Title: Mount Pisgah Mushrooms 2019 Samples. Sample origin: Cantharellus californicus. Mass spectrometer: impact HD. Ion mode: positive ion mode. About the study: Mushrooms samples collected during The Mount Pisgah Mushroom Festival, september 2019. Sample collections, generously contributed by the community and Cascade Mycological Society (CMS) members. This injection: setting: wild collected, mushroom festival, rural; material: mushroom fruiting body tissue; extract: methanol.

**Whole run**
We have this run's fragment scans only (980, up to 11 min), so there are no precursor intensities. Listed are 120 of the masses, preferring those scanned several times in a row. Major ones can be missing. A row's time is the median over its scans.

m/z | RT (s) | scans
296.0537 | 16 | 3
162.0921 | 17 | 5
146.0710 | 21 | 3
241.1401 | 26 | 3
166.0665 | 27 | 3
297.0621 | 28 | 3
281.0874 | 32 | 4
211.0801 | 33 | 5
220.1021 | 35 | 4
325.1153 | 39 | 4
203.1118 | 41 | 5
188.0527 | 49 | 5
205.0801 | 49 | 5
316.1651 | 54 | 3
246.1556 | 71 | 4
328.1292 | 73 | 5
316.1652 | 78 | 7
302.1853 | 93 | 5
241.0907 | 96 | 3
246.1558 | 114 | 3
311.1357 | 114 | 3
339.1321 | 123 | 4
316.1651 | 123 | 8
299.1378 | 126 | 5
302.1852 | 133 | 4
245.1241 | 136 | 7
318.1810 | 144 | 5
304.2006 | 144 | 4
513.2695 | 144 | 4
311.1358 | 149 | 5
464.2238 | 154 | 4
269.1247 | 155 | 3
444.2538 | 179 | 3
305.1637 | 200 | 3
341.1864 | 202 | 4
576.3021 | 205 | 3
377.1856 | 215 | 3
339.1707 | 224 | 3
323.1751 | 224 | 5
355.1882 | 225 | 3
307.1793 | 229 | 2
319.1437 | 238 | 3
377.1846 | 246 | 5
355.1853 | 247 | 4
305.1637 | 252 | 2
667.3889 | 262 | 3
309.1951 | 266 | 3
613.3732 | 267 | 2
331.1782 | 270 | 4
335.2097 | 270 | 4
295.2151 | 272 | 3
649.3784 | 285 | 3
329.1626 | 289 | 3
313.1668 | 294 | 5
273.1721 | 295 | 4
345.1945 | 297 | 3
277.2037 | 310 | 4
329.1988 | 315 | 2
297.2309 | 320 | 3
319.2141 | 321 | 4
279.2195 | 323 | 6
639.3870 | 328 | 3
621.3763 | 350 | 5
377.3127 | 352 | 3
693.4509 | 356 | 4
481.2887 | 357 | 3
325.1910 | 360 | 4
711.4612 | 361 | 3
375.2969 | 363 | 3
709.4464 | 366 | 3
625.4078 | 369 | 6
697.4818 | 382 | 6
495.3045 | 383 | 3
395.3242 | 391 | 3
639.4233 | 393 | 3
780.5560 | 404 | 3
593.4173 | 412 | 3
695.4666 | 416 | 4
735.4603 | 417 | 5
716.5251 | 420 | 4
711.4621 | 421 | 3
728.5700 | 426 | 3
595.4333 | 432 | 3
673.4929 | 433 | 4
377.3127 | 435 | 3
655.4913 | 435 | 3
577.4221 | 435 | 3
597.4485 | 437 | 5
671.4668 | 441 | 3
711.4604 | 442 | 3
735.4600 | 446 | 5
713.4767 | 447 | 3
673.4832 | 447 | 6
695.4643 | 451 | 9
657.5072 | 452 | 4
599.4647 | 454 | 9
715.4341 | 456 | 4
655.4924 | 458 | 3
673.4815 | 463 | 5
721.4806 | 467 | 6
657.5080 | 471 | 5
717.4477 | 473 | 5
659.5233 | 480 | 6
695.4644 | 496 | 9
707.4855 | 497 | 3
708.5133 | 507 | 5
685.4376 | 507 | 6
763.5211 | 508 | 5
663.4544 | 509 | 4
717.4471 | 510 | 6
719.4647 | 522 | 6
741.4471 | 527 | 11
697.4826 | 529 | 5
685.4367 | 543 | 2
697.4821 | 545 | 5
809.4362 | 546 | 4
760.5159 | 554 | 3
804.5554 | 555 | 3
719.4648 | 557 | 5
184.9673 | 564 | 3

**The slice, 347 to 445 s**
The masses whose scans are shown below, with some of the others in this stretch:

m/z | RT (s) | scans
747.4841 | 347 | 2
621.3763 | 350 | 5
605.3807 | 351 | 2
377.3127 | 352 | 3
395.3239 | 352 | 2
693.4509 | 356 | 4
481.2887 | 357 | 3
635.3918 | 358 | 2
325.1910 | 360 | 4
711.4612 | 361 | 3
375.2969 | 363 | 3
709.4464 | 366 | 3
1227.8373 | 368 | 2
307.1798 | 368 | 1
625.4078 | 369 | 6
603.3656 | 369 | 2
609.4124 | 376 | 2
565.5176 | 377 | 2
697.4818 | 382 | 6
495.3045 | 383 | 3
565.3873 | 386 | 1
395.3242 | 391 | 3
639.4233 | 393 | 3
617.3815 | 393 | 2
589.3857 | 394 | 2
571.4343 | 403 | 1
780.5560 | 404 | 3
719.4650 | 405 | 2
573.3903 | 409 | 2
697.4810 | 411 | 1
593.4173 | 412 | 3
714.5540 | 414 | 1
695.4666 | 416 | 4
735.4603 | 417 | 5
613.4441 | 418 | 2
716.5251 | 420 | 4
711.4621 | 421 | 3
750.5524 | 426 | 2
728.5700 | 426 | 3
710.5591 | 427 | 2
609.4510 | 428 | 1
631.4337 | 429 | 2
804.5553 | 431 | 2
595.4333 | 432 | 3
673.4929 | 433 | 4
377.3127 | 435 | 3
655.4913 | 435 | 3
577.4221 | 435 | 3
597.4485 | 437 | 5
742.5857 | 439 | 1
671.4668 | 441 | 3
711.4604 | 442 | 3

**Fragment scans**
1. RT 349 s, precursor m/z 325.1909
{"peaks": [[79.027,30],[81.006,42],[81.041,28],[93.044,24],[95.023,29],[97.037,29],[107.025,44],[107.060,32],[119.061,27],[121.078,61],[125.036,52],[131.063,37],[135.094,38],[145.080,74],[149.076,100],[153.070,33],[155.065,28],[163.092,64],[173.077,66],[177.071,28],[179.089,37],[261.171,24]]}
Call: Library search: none. Formula: undetermined. Fragments with one fitting formula: 107.060 C6H7N2+, 95.023 C4H3N2O+, 93.044 C5H5N2+.

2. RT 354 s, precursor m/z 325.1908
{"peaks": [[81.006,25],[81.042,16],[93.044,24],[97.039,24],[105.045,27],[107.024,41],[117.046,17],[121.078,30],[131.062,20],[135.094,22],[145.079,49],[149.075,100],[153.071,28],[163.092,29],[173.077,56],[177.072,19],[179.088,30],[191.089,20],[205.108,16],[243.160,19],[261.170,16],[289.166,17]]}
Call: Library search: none. Formula: undetermined. Fragments with one fitting formula: 105.045 C6H5N2+, 93.044 C5H5N2+.

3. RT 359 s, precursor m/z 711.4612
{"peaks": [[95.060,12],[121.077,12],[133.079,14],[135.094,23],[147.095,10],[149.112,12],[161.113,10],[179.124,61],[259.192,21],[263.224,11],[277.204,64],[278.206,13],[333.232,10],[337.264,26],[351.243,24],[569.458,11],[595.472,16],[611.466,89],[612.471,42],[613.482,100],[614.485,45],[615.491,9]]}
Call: Best ion formula, uncertain: C39H68O9P+. This ion alone may not settle the call.
Fragment ions:
569.458 = C37H61O4+
611.466 = C39H63O5+
613.482 = C39H65O5+

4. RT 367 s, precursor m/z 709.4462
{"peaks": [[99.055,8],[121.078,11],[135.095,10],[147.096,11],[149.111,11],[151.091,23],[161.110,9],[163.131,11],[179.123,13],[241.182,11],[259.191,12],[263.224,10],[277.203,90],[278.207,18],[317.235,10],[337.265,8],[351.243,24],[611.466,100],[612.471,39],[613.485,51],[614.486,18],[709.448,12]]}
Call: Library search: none. Formula: undetermined. Losses from the precursor: H3PO4 to 611.466. Fragments with one fitting formula: 99.055 C4H7N2O+.

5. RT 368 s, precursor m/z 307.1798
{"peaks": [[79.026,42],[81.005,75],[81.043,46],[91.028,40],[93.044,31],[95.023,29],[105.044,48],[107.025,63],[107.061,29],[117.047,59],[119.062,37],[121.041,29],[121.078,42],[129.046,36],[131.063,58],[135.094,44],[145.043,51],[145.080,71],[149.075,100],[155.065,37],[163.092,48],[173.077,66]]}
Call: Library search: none. Formula: undetermined. Fragments with one fitting formula: 107.061 C6H7N2+, 93.044 C5H5N2+, 91.028 C5H3N2+.

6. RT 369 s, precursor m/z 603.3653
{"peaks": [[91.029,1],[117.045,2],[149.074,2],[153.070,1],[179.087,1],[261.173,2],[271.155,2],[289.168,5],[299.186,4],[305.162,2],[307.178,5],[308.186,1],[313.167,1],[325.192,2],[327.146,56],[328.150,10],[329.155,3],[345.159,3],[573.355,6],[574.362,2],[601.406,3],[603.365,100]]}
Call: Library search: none. Formula candidates: C33H51N2O8+, score 0.13.

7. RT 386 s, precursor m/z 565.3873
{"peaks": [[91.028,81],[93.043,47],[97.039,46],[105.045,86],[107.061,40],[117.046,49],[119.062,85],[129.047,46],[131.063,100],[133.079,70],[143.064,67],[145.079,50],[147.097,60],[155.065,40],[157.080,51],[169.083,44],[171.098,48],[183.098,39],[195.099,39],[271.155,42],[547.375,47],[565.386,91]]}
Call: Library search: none. Formula: undetermined. Losses from the precursor: H2O to 547.375. Fragments with one fitting formula: 107.061 C6H7N2+, 105.045 C6H5N2+.

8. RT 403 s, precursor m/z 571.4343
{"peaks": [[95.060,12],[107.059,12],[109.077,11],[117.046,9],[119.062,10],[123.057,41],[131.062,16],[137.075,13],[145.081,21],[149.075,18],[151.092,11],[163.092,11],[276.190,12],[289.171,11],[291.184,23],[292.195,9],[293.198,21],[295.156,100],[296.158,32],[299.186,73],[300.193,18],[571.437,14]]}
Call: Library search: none. Formula: undetermined. Fragments with one fitting formula: 95.060 C5H7N2+.

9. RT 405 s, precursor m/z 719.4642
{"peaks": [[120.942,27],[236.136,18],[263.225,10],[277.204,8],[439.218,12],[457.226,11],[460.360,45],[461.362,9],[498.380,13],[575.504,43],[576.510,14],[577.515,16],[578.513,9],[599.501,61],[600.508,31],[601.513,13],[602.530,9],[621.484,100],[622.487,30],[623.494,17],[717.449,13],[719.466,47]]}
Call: Likely the lipid PA 36:4 (C39H69O8P, [M+Na]+).
Fragment ions:
599.501 = C37H68NaO4+
621.484 = C39H66NaO4+
719.466 = C39H69NaO8P+ (precursor)

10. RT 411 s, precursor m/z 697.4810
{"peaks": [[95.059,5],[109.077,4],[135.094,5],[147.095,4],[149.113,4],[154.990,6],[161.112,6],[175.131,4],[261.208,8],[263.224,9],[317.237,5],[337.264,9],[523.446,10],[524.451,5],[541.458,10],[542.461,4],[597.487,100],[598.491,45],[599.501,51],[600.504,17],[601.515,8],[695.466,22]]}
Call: C39H70O8P+; most likely C39H69O8P as [M+H]+. No structure assigned. Class: Glycerophospholipids.
Fragment ions:
154.990 = C6H4O3P+
523.446 = C29H64O5P+
597.487 = C39H65O4+
599.501 = C39H67O4+

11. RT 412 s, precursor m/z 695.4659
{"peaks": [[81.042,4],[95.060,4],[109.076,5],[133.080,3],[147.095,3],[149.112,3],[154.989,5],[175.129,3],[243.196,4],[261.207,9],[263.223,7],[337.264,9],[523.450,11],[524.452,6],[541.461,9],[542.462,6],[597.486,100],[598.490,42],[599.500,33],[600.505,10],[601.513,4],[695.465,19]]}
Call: Best ion formula, uncertain: C39H68O8P+.
Fragment ions:
154.989 = C6H4O3P+
261.207 = C14H29O4+
541.461 = C36H61O3+
597.486 = C39H65O4+
695.465 = C39H68O8P+ (precursor)

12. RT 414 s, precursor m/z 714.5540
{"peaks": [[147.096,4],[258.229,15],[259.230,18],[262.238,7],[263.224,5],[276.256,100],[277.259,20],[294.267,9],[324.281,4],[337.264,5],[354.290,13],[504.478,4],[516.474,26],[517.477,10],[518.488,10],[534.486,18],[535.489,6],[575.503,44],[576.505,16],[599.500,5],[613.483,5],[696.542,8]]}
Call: Best ion formula, uncertain: C40H76NO9+.

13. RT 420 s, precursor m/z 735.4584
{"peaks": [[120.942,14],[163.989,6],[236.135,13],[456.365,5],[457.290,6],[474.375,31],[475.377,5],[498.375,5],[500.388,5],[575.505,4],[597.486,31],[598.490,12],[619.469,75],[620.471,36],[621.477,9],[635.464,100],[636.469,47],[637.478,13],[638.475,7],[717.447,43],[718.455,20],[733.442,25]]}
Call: Best ion formula, uncertain: C39H69NaO9P+. A better scan would help confirm this.
Fragment ions:
575.505 = C37H67O4+
597.486 = C37H66NaO4+
637.478 = C39H66NaO5+
717.447 = C39H67NaO8P+
718.455 = C39H68NaO8P+•

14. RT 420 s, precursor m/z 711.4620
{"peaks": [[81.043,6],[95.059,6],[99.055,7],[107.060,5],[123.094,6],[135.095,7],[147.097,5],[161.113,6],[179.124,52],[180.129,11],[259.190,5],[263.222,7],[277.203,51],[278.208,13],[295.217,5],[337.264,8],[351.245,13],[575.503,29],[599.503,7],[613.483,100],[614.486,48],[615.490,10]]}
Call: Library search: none. Formula: undetermined. Losses from the precursor: H3PO4 to 613.483. Fragments with one fitting formula: 107.060 C6H7N2+, 99.055 C4H7N2O+, 95.059 C5H7N2+.

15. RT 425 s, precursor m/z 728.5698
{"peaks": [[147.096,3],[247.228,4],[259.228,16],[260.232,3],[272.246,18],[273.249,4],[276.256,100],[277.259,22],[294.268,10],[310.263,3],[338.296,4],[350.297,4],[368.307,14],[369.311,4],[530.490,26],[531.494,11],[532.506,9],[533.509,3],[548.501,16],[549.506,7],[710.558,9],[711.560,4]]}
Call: Best ion formula, uncertain: C41H78NO9+. A better scan would help confirm this. Much of the strong signal is not assigned to this ion.

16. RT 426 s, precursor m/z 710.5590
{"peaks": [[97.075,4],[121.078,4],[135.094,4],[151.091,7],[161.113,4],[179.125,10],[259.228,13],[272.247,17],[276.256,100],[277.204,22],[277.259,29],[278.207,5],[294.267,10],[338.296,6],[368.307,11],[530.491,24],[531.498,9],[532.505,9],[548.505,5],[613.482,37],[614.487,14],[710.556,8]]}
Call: Best ion formula, uncertain: C41H76NO8+. A better scan would help confirm this.

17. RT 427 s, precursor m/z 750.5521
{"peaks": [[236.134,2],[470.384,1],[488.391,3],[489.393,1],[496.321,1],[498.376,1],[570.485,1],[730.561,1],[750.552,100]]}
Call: Best ion formula, uncertain: C43H76NO9+. A better scan would help confirm this.

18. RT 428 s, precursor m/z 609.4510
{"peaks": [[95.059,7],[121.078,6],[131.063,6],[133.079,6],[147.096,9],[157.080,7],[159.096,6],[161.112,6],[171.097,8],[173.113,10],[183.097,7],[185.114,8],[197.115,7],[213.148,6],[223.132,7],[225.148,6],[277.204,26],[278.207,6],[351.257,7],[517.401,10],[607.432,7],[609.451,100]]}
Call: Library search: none. Formula: undetermined.

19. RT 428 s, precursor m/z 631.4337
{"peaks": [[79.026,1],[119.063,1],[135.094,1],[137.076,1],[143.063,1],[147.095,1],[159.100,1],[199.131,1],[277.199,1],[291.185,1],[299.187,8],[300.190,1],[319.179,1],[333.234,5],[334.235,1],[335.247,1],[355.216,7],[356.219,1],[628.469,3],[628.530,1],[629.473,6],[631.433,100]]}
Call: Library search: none. Formula: undetermined.

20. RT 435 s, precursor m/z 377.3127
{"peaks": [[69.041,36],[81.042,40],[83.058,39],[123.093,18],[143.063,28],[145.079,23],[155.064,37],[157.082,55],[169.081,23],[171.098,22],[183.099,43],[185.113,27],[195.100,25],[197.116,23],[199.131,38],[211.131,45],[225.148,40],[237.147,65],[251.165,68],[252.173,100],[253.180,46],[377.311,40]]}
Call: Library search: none. Formula: undetermined.

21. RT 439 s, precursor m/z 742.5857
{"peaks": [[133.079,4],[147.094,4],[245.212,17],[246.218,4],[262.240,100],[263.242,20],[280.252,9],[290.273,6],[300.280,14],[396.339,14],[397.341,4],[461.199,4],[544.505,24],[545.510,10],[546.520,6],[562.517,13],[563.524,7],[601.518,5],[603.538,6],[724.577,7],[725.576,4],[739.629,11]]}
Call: Best ion formula, uncertain: C42H80NO9+.

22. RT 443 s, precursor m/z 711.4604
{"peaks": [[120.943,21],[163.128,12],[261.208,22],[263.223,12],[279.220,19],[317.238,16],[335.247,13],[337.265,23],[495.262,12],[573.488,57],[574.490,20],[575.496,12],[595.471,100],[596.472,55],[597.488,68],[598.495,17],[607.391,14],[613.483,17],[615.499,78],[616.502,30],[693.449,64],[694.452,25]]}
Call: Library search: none. Formula: undetermined. Losses from the precursor: H2O to 693.449, H3PO4 to 613.483.

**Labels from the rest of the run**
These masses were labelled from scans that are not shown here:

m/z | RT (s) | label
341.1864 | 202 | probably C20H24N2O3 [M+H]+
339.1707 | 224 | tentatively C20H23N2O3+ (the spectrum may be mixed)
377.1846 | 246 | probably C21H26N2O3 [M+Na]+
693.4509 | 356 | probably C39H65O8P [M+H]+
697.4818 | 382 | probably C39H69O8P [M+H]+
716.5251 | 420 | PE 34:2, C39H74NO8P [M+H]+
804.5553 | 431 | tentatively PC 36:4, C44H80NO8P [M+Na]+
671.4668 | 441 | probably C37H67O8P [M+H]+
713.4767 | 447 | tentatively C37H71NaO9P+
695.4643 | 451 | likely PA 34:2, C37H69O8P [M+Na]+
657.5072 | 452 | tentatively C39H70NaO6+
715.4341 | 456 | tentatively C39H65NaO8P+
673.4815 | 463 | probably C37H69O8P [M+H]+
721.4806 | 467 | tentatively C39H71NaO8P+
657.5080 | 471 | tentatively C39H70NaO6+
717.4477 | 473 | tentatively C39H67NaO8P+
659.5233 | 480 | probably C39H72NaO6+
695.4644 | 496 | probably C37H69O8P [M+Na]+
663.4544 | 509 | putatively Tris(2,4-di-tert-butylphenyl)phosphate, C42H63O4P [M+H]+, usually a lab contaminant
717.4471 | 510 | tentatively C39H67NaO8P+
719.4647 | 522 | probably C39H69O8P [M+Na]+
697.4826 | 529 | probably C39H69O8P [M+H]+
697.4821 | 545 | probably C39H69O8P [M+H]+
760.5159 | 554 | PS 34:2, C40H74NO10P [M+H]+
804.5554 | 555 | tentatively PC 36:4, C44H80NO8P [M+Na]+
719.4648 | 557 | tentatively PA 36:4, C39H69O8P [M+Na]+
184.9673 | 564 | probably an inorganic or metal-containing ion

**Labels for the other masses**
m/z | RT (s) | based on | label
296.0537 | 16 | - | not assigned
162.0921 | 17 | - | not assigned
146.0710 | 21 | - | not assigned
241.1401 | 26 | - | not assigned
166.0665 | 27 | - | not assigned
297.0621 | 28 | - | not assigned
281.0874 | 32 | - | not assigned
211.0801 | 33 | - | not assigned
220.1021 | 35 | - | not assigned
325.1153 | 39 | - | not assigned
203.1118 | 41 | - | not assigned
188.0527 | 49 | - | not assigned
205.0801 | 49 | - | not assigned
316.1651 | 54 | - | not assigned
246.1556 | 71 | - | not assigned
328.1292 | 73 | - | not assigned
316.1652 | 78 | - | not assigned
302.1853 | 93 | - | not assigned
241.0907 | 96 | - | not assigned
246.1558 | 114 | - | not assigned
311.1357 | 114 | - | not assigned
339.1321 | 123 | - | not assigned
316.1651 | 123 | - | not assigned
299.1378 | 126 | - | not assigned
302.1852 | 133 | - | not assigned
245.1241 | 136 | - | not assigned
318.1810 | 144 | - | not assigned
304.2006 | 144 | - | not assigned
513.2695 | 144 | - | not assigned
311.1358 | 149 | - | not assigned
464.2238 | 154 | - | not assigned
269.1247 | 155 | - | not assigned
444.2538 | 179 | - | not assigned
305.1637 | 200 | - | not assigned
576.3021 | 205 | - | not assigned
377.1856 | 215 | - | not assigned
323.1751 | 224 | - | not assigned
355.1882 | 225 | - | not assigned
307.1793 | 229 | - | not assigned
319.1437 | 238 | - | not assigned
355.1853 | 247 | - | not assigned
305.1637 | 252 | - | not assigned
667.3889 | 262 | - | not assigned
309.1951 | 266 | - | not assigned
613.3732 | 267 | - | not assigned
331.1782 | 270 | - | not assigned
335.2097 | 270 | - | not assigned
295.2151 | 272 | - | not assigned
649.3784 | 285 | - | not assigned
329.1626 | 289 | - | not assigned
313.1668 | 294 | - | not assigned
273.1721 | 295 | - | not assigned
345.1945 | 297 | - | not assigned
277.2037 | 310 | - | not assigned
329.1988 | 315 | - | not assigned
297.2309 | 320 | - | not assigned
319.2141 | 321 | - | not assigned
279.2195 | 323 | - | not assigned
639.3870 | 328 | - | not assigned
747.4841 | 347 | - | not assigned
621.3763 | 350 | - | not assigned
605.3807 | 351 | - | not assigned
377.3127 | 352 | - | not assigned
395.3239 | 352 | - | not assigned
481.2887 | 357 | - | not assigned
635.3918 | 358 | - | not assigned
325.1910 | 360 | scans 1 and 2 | not assigned
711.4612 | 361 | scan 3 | tentatively C39H68O9P+
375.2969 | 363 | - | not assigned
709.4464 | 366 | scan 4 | not assigned
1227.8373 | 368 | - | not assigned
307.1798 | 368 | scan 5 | not assigned
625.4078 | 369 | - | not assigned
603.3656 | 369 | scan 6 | not assigned
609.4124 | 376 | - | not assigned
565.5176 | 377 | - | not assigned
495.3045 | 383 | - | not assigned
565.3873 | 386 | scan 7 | not assigned
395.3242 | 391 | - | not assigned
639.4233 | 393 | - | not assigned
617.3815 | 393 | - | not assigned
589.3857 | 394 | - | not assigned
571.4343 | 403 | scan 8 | not assigned
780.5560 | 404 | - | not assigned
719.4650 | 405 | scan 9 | likely PA 36:4, C39H69O8P [M+Na]+
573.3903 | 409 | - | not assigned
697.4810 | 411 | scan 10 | probably C39H69O8P [M+H]+
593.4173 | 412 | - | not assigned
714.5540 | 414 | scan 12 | tentatively C40H76NO9+
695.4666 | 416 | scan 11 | tentatively C39H68O8P+
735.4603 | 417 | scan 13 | tentatively C39H69NaO9P+
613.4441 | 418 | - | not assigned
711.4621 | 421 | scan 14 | not assigned
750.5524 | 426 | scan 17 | tentatively C43H76NO9+
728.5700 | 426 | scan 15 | tentatively C41H78NO9+ (the spectrum may be mixed)
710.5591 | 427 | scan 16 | tentatively C41H76NO8+
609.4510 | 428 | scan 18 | not assigned
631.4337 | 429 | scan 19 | not assigned
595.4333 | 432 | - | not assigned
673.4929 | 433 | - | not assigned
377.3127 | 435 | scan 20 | not assigned
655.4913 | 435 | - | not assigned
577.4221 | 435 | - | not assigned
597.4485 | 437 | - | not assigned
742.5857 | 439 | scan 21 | tentatively C42H80NO9+
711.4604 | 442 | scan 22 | not assigned
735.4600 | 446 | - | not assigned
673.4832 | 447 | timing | probably [M+H]+ of the molecule that gives 695.4643 (likely PA 34:2)
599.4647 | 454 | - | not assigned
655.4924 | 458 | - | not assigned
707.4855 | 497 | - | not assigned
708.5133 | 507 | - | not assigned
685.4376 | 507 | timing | probably [M+Na]+ of the molecule that gives 663.4544 (putatively Tris(2,4-di-tert-butylphenyl)phosphate), usually a lab contaminant
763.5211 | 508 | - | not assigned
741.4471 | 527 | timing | probably [M+2Na-H]+ of the molecule that gives 697.4826 (C39H69O8P)
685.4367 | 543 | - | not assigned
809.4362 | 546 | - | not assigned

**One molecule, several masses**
- At 451 s, 2 masses probably come from one molecule, likely PA 34:2 (C37H69O8P): 695.4643 [M+Na]+ and 673.4832 [M+H]+.
- At 509 s, 2 masses probably come from one molecule, putatively Tris(2,4-di-tert-butylphenyl)phosphate (C42H63O4P), usually a lab contaminant: 663.4544 [M+H]+ and 685.4376 [M+Na]+.
- At 529 s, 2 masses probably come from one molecule, C39H69O8P: 697.4826 [M+H]+ and 741.4471 [M+2Na-H]+.